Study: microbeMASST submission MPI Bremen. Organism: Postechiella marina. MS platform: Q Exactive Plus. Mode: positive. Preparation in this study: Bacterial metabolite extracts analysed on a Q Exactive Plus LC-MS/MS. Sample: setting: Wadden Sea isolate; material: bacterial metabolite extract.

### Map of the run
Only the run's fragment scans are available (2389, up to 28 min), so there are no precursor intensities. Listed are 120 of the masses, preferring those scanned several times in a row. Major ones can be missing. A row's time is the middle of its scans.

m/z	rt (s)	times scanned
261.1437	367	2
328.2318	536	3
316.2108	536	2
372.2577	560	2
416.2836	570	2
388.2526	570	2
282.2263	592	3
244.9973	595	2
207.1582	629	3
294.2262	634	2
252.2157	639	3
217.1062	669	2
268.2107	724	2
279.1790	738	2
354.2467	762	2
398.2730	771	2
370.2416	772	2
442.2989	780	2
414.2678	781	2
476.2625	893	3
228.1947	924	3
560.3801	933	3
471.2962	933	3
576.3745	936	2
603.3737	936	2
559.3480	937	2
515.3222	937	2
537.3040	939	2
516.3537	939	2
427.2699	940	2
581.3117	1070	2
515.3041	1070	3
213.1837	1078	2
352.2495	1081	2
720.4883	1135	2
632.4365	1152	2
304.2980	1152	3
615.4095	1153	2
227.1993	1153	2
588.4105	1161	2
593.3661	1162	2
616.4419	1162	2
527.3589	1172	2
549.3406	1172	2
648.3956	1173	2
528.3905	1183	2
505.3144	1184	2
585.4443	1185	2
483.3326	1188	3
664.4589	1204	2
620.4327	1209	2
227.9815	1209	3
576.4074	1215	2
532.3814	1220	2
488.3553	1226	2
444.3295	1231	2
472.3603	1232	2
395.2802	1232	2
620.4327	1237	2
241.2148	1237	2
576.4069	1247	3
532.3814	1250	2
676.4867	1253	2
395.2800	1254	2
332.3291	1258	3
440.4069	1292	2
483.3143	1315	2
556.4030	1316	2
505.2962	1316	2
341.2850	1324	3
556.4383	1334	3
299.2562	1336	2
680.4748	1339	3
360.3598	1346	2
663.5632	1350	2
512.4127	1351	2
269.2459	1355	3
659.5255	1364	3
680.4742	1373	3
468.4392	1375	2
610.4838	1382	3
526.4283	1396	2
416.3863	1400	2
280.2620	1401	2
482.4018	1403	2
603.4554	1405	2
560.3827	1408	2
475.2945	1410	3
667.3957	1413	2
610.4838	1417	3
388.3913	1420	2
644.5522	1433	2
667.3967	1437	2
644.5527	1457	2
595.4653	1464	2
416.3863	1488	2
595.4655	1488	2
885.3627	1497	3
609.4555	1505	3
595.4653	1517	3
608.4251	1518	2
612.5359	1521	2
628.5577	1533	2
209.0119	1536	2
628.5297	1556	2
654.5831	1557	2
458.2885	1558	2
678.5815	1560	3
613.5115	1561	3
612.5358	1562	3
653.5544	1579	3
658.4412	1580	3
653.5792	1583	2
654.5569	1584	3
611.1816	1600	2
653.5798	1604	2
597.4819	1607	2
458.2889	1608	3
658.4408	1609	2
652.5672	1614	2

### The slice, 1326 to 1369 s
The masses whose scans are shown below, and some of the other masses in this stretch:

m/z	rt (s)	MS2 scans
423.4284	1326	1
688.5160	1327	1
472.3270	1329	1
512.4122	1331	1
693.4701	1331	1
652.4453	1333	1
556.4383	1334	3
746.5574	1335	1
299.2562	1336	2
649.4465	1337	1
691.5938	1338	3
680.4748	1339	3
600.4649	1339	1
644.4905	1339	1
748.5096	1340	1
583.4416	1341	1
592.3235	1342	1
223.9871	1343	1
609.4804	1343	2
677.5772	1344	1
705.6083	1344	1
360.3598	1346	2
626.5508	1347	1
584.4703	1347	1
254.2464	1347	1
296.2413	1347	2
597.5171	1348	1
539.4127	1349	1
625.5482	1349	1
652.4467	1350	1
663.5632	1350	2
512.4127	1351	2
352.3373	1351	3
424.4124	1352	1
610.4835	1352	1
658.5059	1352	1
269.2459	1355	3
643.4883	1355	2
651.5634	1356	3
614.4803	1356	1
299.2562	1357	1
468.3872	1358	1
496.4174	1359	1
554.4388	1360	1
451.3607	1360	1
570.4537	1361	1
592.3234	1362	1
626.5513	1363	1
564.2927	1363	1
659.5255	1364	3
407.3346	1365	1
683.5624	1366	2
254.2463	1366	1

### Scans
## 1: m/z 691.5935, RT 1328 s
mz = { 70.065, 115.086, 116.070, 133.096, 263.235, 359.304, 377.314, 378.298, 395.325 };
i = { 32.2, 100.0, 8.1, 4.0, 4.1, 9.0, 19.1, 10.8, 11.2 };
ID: [M+H]+ of C42H78N2O5; a weak lead is CCCCCC=CCC=CCCCCCCCCCC(=O)OC(CCCCCCCC)CCCCCCCC(=O)NC(CCCN)C(=O)O or something close to it.
Peak formulas, by exact mass: m/z 70.065 C4H8N+ | m/z 115.086 C5H11N2O+ | m/z 116.070 C5H10NO2+ | m/z 133.096 C5H13N2O2+ | m/z 263.235 C18H31O+ | m/z 359.304 C23H39N2O+ | m/z 377.314 C23H41N2O2+ | m/z 378.298 C23H40NO3+ | m/z 395.325 C23H43N2O3+

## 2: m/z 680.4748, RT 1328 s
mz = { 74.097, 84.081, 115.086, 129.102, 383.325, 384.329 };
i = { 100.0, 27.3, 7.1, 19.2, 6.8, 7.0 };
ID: Low-mass fragments fit 115.086 C5H11N2O+, 84.081 C5H10N+, 74.097 C4H12N+. Commonly read as 84.081 (lysine or pipecolate immonium), though other structures fit.

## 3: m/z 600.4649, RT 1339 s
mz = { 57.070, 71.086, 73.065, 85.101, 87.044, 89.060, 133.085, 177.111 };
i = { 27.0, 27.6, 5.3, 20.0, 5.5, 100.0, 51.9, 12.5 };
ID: Neutral formula C30H62O10 ([M+NH4]+); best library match Polidocanol, SMILES C(COCCOCCOCCOCCOCCOCCOCCO)OCCOCCCCCCCCCCCC. The spectrum does not place double bonds or branches.
Peak formulas, by exact mass: m/z 57.070 C4H9+ | m/z 71.086 C5H11+ | m/z 73.065 C4H9O+ | m/z 85.101 C6H13+ | m/z 89.060 C4H9O2+ | m/z 133.085 C6H13O3+ | m/z 177.111 C8H17O4+

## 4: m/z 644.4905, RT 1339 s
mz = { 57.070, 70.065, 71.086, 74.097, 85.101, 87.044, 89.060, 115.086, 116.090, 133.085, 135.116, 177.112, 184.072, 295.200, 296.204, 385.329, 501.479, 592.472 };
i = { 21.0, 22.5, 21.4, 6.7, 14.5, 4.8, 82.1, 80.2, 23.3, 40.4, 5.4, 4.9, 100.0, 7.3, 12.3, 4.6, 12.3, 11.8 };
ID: Low-mass fragments fit 135.116 C10H15+, 115.086 C5H11N2O+, 89.060 C4H9O2+, 85.101 C6H13+, 74.097 C4H12N+, 71.086 C5H11+, 70.065 C4H8N+, 57.070 C4H9+. Commonly read as 89.060 (polyethylene glycol unit), 70.065 (proline immonium), though other structures fit.

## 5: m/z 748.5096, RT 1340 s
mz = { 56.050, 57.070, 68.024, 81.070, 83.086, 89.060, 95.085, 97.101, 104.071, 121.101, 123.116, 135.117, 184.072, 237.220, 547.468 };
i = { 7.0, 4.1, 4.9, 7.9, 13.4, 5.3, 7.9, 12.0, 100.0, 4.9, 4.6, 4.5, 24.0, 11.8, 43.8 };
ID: Ion formula probably C39H75NO10P+. This ion alone may not settle the call.
Peak formulas, by exact mass: m/z 56.050 C3H6N+ | m/z 57.070 C4H9+ | m/z 81.070 C6H9+ | m/z 83.086 C6H11+ | m/z 95.085 C7H11+ | m/z 97.101 C7H13+ | m/z 104.071 C4H10NO2+ | m/z 121.101 C9H13+ | m/z 123.116 C9H15+ | m/z 135.117 C10H15+ | m/z 184.072 C5H15NO4P+ | m/z 237.220 C16H29O+ | m/z 547.468 C35H63O4+

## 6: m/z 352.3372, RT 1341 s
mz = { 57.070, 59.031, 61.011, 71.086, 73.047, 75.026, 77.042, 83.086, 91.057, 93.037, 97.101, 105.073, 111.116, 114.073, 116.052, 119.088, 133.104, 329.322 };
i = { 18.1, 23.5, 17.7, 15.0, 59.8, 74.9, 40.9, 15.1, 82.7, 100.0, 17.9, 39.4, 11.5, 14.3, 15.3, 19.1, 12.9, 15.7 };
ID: Low-mass fragments fit 111.116 C8H15+, 97.101 C7H13+, 83.086 C6H11+, 71.086 C5H11+, 57.070 C4H9+.

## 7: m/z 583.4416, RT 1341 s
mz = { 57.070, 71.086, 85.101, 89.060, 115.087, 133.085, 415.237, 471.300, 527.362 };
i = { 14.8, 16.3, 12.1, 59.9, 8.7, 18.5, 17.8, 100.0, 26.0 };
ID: Elutes with scan 3, and together they fit one molecule, C30H62O10, as [M+NH4]+ there and [M+H]+ here. So this ion is probably C30H63O10+.

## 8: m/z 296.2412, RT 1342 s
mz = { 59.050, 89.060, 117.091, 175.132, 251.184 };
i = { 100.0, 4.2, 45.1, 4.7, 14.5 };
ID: C14H34NO5+; most likely C14H30O5 as [M+NH4]+. No structure assigned.
Candidates for C14H30O5 [M+NH4]+, with the chance of each: CCOCC(C)OCC(C)OCC(C)OCC(C)O: 27% | 2-[2-[2-(2-ethoxypropoxy)propoxy]propoxy]propan-1-ol, CCOC(C)COC(C)COC(C)COC(C)CO: 8% | CCOCCCOCCCOCCCOCCCO (in silico): 3% | something else: 62%
Peak formulas, by exact mass: m/z 59.050 C3H7O+ | m/z 89.060 C4H9O2+ | m/z 117.091 C6H13O2+ | m/z 251.184 C12H27O5+ (loss of C2H7N)

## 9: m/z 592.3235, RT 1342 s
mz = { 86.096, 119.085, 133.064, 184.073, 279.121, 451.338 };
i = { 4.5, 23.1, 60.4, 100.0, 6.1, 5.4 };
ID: Low-mass fragments fit 119.085 C9H11+. Ranked ion formulas (unconfirmed): C35H46NO7+ 0.35.

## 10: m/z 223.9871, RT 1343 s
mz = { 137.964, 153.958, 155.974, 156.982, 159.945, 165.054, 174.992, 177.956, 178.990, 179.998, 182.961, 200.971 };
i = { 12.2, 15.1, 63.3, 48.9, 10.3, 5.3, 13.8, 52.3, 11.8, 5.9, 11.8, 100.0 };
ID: Reads as inorganic or metal-containing ion.

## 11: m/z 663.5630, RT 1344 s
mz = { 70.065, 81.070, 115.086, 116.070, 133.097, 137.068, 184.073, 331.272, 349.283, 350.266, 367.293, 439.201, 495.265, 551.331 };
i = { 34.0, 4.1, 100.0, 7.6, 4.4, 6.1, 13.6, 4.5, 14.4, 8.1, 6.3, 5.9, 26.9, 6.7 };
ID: [M+H]+ of C40H74N2O5; a weak lead is CCCCCCC=CC(CCCCCCC(=O)NC(CCCN)C(=O)O)OC(=O)CCCCCCCC=CCCCCCCCCC or something close to it.
Candidates for C40H74N2O5 [M+H]+, with the chance of each: CCCCCCC=CC(CCCCCCC(=O)NC(CCCN)C(=O)O)OC(=O)CCCCCCCC=CCCCCCCCCC: 41% | CCCC=CCC=CCCCCCCCC(=O)OC(CCCCCCCCCC)CCCCCCCC(=O)NC(CCCN)C(=O)O: 3% | CCCCCCC=CCC=CCCCCCCCCCC(=O)OC(CCCCCC)CCCCCCC(=O)NC(CCCN)C(=O)O: 3% | something else: 53%
Peak formulas, by exact mass: m/z 70.065 C4H8N+ | m/z 81.070 C6H9+ | m/z 115.086 C5H11N2O+ | m/z 116.070 C5H10NO2+ | m/z 133.097 C5H13N2O2+ | m/z 349.283 C21H37N2O2+ | m/z 350.266 C21H36NO3+ | m/z 367.293 C21H39N2O3+

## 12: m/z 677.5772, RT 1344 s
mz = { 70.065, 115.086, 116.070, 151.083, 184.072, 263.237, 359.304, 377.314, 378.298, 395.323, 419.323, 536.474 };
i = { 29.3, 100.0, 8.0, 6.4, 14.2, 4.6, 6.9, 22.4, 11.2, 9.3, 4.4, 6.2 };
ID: [M+H]+ of C41H76N2O5; a weak lead is CCCC=CCC=CCCCCCCCC(=O)OC(CCCCCCCCCCC)CCCCCCCC(=O)NC(CCCN)C(=O)O or something close to it.
Peak formulas, by exact mass: m/z 70.065 C4H8N+ | m/z 115.086 C5H11N2O+ | m/z 116.070 C5H10NO2+ | m/z 263.237 C18H31O+ | m/z 359.304 C23H39N2O+ | m/z 377.314 C23H41N2O2+ | m/z 378.298 C23H40NO3+

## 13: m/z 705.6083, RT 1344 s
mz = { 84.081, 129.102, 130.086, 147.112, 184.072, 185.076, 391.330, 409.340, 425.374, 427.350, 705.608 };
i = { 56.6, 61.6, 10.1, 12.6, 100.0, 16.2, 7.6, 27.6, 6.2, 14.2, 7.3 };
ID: Low-mass fragments fit 147.112 C6H15N2O2+, 84.081 C5H10N+. Commonly read as 84.081 (lysine or pipecolate immonium), though other structures fit.

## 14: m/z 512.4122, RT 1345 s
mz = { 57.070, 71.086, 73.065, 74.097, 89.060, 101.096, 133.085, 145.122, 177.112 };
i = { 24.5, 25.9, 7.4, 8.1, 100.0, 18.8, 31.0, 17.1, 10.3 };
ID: Likely Dodecylheptaglycol, CCCCCCCCCCCCOCCOCCOCCOCCOCCOCCOCCO or a close isomer (C26H54O8, [M+NH4]+).
Peak formulas, by exact mass: m/z 57.070 C4H9+ | m/z 71.086 C5H11+ | m/z 73.065 C4H9O+ | m/z 89.060 C4H9O2+ | m/z 101.096 C6H13O+ | m/z 133.085 C6H13O3+ | m/z 145.122 C8H17O2+ | m/z 177.112 C8H17O4+

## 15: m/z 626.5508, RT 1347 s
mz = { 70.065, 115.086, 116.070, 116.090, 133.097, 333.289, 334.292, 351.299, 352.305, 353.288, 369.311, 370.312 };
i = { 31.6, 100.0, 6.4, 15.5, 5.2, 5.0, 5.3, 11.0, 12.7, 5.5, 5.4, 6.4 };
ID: [M+H]+ of C37H72N2O5; a weak lead is CCCCCCCCCCCCCCCC(=O)OC(CCCCCCCCCCCCC)CC(=O)NC(CCCN)C(=O)O or something close to it. The selected precursor is its M+1 isotope peak.

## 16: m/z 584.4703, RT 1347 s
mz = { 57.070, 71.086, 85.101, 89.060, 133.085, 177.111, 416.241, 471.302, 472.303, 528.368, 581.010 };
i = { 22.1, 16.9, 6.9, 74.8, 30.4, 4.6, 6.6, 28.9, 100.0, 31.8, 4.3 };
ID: Composition C30H66NO9+; not identified further. Some main peaks are unassigned, so the spectrum may be mixed.

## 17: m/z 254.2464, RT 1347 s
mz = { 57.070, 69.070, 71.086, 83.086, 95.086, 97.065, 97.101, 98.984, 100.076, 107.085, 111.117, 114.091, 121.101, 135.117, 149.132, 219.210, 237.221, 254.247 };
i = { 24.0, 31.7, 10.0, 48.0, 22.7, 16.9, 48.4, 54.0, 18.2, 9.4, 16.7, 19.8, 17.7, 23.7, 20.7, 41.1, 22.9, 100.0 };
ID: Composition C16H32NO+; not identified further.
Peak formulas, by exact mass: m/z 57.070 C4H9+ | m/z 69.070 C5H9+ | m/z 71.086 C5H11+ | m/z 83.086 C6H11+ | m/z 95.086 C7H11+ | m/z 97.065 C6H9O+ | m/z 97.101 C7H13+ | m/z 100.076 C5H10NO+ | m/z 107.085 C8H11+ | m/z 111.117 C8H15+ | m/z 114.091 C6H12NO+ | m/z 121.101 C9H13+ | m/z 135.117 C10H15+ | m/z 219.210 C16H27+ (loss of H2O + NH3) | m/z 237.221 C16H29O+ (loss of NH3) | m/z 254.247 precursor

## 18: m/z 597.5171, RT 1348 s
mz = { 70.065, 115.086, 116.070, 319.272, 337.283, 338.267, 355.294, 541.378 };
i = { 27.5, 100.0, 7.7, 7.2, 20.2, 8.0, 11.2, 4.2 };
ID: C35H69N2O5+; most likely C35H68N2O5 as [M+H]+. No structure assigned.
Candidates for C35H68N2O5 [M+H]+, with the chance of each: CCCCCCCCCCCCC(CC(=O)NC(CCCN)C(=O)O)OC(=O)CCCCCCCCCCCC(C)C (in silico): 10% | CC(C)CCCCCCCCCCCC(=O)OC(CCCCCCCCCC(C)C)CC(=O)NC(CCCN)C(=O)O (in silico): 5% | CCCCCCCCCCCCCCC(=O)OC(CCCCCCC)CCCCCCC(=O)NC(CCCN)C(=O)O: 3% | 5-amino-2-(9-undecanoyloxynonadecanoylamino)pentanoic acid, CCCCCCCCCCC(=O)OC(CCCCCCCCCC)CCCCCCCC(=O)NC(CCCN)C(=O)O: 3% | something else: 79%
Peak formulas, by exact mass: m/z 70.065 C4H8N+ | m/z 115.086 C5H11N2O+ | m/z 116.070 C5H10NO2+ | m/z 337.283 C20H37N2O2+ | m/z 338.267 C20H36NO3+ | m/z 355.294 C20H39N2O3+

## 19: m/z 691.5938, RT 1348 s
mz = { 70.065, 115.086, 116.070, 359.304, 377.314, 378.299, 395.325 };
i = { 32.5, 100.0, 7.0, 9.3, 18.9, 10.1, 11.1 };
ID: [M+H]+ of C42H78N2O5; a weak lead is CCCCCC=CCC=CCCCCCCCCCC(=O)OC(CCCCCCCC)CCCCCCCC(=O)NC(CCCN)C(=O)O or something close to it.
Peak formulas, by exact mass: m/z 70.065 C4H8N+ | m/z 115.086 C5H11N2O+ | m/z 116.070 C5H10NO2+ | m/z 359.304 C23H39N2O+ | m/z 377.314 C23H41N2O2+ | m/z 378.299 C23H40NO3+ | m/z 395.325 C23H43N2O3+

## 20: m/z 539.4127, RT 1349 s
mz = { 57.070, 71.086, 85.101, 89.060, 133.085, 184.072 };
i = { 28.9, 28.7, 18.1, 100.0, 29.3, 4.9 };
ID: Likely Octaethylene glycol monododecyl ether, CCCCCCCCCCCCOCCOCCOCCOCCOCCOCCOCCOCCO or a close isomer (C28H58O9, [M+H]+).
Peak formulas, by exact mass: m/z 57.070 C4H9+ | m/z 71.086 C5H11+ | m/z 85.101 C6H13+ | m/z 89.060 C4H9O2+ | m/z 133.085 C6H13O3+

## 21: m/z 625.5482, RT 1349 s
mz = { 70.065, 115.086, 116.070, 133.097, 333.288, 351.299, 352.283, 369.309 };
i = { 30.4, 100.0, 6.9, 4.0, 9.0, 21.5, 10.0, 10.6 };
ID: [M+H]+ of C37H72N2O5; a weak lead is CCCCCCCCCCCCCCCC(=O)OC(CCCCCCCCCCCCC)CC(=O)NC(CCCN)C(=O)O or something close to it. Likely class: Carboxylic acids and derivatives.
Candidates for C37H72N2O5 [M+H]+, with the chance of each: CCCCCCCCCCCCCCCC(=O)OC(CCCCCCCCCCCCC)CC(=O)NC(CCCN)C(=O)O: 42% | CCCCCCCCCCCCCCCC(=O)OC(CCCCCCCC)CCCCCCC(=O)NC(CCCN)C(=O)O: 4% | something else: 54%
Peak formulas, by exact mass: m/z 70.065 C4H8N+ | m/z 115.086 C5H11N2O+ | m/z 116.070 C5H10NO2+ | m/z 133.097 C5H13N2O2+ | m/z 333.288 C21H37N2O+ | m/z 351.299 C21H39N2O2+ | m/z 352.283 C21H38NO3+ | m/z 369.309 C21H41N2O3+

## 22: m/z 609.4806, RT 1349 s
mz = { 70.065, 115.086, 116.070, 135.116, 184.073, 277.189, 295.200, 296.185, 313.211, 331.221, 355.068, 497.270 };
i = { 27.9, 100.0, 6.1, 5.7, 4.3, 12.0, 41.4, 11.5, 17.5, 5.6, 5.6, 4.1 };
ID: C35H65N2O6+; most likely C35H64N2O6 as [M+H]+. No structure assigned. Likely class: Carboxylic acids and derivatives.
Peak formulas, by exact mass: m/z 70.065 C4H8N+ | m/z 115.086 C5H11N2O+ | m/z 116.070 C5H10NO2+ | m/z 135.116 C10H15+ | m/z 277.189 C16H25N2O2+ | m/z 295.200 C16H27N2O3+ | m/z 296.185 C16H26NO4+ | m/z 313.211 C16H29N2O4+ | m/z 331.221 C16H31N2O5+

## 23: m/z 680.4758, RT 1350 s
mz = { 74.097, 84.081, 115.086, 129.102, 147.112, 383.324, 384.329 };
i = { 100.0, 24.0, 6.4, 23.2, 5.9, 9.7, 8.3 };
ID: Ion formula probably C42H67NO4P+. This ion alone may not settle the call.

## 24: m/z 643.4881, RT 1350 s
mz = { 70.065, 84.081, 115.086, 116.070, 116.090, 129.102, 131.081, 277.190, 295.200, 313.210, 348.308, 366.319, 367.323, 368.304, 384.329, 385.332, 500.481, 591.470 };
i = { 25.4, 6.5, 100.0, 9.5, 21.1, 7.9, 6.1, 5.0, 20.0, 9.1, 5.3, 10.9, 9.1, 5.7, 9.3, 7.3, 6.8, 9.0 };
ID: Low-mass fragments fit 131.081 C5H11N2O2+, 116.070 C5H10NO2+, 115.086 C5H11N2O+, 84.081 C5H10N+, 70.065 C4H8N+. Commonly read as 70.065 (proline immonium), though other structures fit.

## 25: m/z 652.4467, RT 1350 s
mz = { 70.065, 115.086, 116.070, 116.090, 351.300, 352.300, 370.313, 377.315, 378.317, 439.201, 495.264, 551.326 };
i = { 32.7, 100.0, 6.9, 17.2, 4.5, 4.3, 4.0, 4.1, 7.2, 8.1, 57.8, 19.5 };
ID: Low-mass fragments fit 116.070 C5H10NO2+, 115.086 C5H11N2O+, 70.065 C4H8N+. Commonly read as 70.065 (proline immonium), though other structures fit.

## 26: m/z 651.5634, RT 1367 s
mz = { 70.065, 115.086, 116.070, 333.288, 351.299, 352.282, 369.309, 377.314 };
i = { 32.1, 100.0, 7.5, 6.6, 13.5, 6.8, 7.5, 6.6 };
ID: [M+H]+ of C39H74N2O5; a weak lead is CCCCCCCCC=CCCCCCCCCCCCC(=O)OC(CCCCC)CCCCCC(=O)NC(CCCN)C(=O)O or something close to it.
Peak formulas, by exact mass: m/z 70.065 C4H8N+ | m/z 115.086 C5H11N2O+ | m/z 116.070 C5H10NO2+ | m/z 333.288 C21H37N2O+ | m/z 351.299 C21H39N2O2+ | m/z 352.282 C21H38NO3+ | m/z 369.309 C21H41N2O3+ | m/z 377.314 C23H41N2O2+

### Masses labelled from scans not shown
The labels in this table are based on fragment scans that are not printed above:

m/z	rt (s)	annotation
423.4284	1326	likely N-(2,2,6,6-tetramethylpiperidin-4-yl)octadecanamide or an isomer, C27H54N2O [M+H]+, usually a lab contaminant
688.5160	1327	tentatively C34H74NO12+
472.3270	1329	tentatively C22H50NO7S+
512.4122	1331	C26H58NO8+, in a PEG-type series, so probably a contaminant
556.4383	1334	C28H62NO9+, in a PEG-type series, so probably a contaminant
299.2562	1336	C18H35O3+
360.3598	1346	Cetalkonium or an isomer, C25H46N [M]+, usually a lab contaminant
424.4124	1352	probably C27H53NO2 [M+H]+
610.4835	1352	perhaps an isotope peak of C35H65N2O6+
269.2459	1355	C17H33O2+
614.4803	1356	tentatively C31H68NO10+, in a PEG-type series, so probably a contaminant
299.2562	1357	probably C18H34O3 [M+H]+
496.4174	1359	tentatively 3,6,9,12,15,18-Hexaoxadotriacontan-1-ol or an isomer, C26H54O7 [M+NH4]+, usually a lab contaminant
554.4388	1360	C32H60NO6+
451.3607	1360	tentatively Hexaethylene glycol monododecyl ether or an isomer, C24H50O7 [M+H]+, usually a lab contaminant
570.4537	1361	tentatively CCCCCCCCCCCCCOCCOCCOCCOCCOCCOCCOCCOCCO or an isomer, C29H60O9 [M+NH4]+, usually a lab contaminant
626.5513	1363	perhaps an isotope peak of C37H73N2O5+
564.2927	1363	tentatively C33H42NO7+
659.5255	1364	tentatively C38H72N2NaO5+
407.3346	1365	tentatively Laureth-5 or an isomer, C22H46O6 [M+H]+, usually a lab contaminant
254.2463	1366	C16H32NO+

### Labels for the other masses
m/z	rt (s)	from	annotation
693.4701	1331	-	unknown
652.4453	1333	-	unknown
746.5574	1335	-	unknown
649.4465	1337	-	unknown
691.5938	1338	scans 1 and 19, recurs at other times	tentatively CCCCCC=CCC=CCCCCCCCCCC(=O)OC(CCCCCCCC)CCCCCCCC(=O)NC(CCCN)C(=O)O or an isomer, C42H78N2O5 [M+H]+ (perhaps background, or a peak's tail)
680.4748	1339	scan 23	tentatively C42H67NO4P+
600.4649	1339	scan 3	putatively Polidocanol or an isomer, C30H62O10 [M+NH4]+, usually a lab contaminant
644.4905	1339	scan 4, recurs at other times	unknown (perhaps background, or a peak's tail)
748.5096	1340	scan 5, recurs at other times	tentatively C39H75NO10P+ (perhaps background, or a peak's tail)
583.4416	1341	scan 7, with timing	probably [M+H]+ of the molecule that gives 600.4649 (putatively Polidocanol or an isomer), usually a lab contaminant
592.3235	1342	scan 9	unknown
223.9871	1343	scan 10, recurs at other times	probably an inorganic or metal-containing ion (perhaps background, or a peak's tail)
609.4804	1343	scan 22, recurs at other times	probably C35H64N2O6 [M+H]+ (perhaps background, or a peak's tail)
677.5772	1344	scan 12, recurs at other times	tentatively CCCC=CCC=CCCCCCCCC(=O)OC(CCCCCCCCCCC)CCCCCCCC(=O)NC(CCCN)C(=O)O or an isomer, C41H76N2O5 [M+H]+ (perhaps background, or a peak's tail)
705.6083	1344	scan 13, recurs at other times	unknown (perhaps background, or a peak's tail)
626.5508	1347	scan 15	perhaps an isotope peak of C37H73N2O5+
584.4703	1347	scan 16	probably C30H66NO9+ (the spectrum may be mixed)
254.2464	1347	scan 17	C16H32NO+
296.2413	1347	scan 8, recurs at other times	probably C14H30O5 [M+NH4]+ (perhaps background, or a peak's tail)
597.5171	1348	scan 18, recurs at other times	probably C35H68N2O5 [M+H]+ (perhaps background, or a peak's tail)
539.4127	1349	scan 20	likely Octaethylene glycol monododecyl ether or an isomer, C28H58O9 [M+H]+, usually a lab contaminant
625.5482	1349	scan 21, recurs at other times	tentatively CCCCCCCCCCCCCCCC(=O)OC(CCCCCCCCCCCCC)CC(=O)NC(CCCN)C(=O)O or an isomer, C37H72N2O5 [M+H]+ (perhaps background, or a peak's tail)
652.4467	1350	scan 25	unknown
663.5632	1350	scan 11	tentatively CCCCCCC=CC(CCCCCCC(=O)NC(CCCN)C(=O)O)OC(=O)CCCCCCCC=CCCCCCCCCC or an isomer, C40H74N2O5 [M+H]+
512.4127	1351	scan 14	likely Dodecylheptaglycol or an isomer, C26H54O8 [M+NH4]+, usually a lab contaminant
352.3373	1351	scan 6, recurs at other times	unknown (perhaps background, or a peak's tail)
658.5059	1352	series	probably an ethoxylated polymer, in a series with steps of C2H4O
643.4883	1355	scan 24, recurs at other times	unknown (perhaps background, or a peak's tail)
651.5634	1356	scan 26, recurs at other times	tentatively CCCCCCCCC=CCCCCCCCCCCCC(=O)OC(CCCCC)CCCCCC(=O)NC(CCCN)C(=O)O or an isomer, C39H74N2O5 [M+H]+ (perhaps background, or a peak's tail)
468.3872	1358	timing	probably [M+NH4]+ of the molecule that gives 451.3607 (tentatively Hexaethylene glycol monododecyl ether or an isomer), usually a lab contaminant
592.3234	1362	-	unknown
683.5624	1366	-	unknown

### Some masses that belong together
- At 1339 s, 2 masses probably come from one molecule, putatively Polidocanol or an isomer (C30H62O10), usually a lab contaminant: 600.4649 [M+NH4]+ and 583.4416 [M+H]+.
- At 1360 s, 2 masses probably come from one molecule, tentatively Hexaethylene glycol monododecyl ether or an isomer (C24H50O7), usually a lab contaminant: 451.3607 [M+H]+ and 468.3872 [M+NH4]+.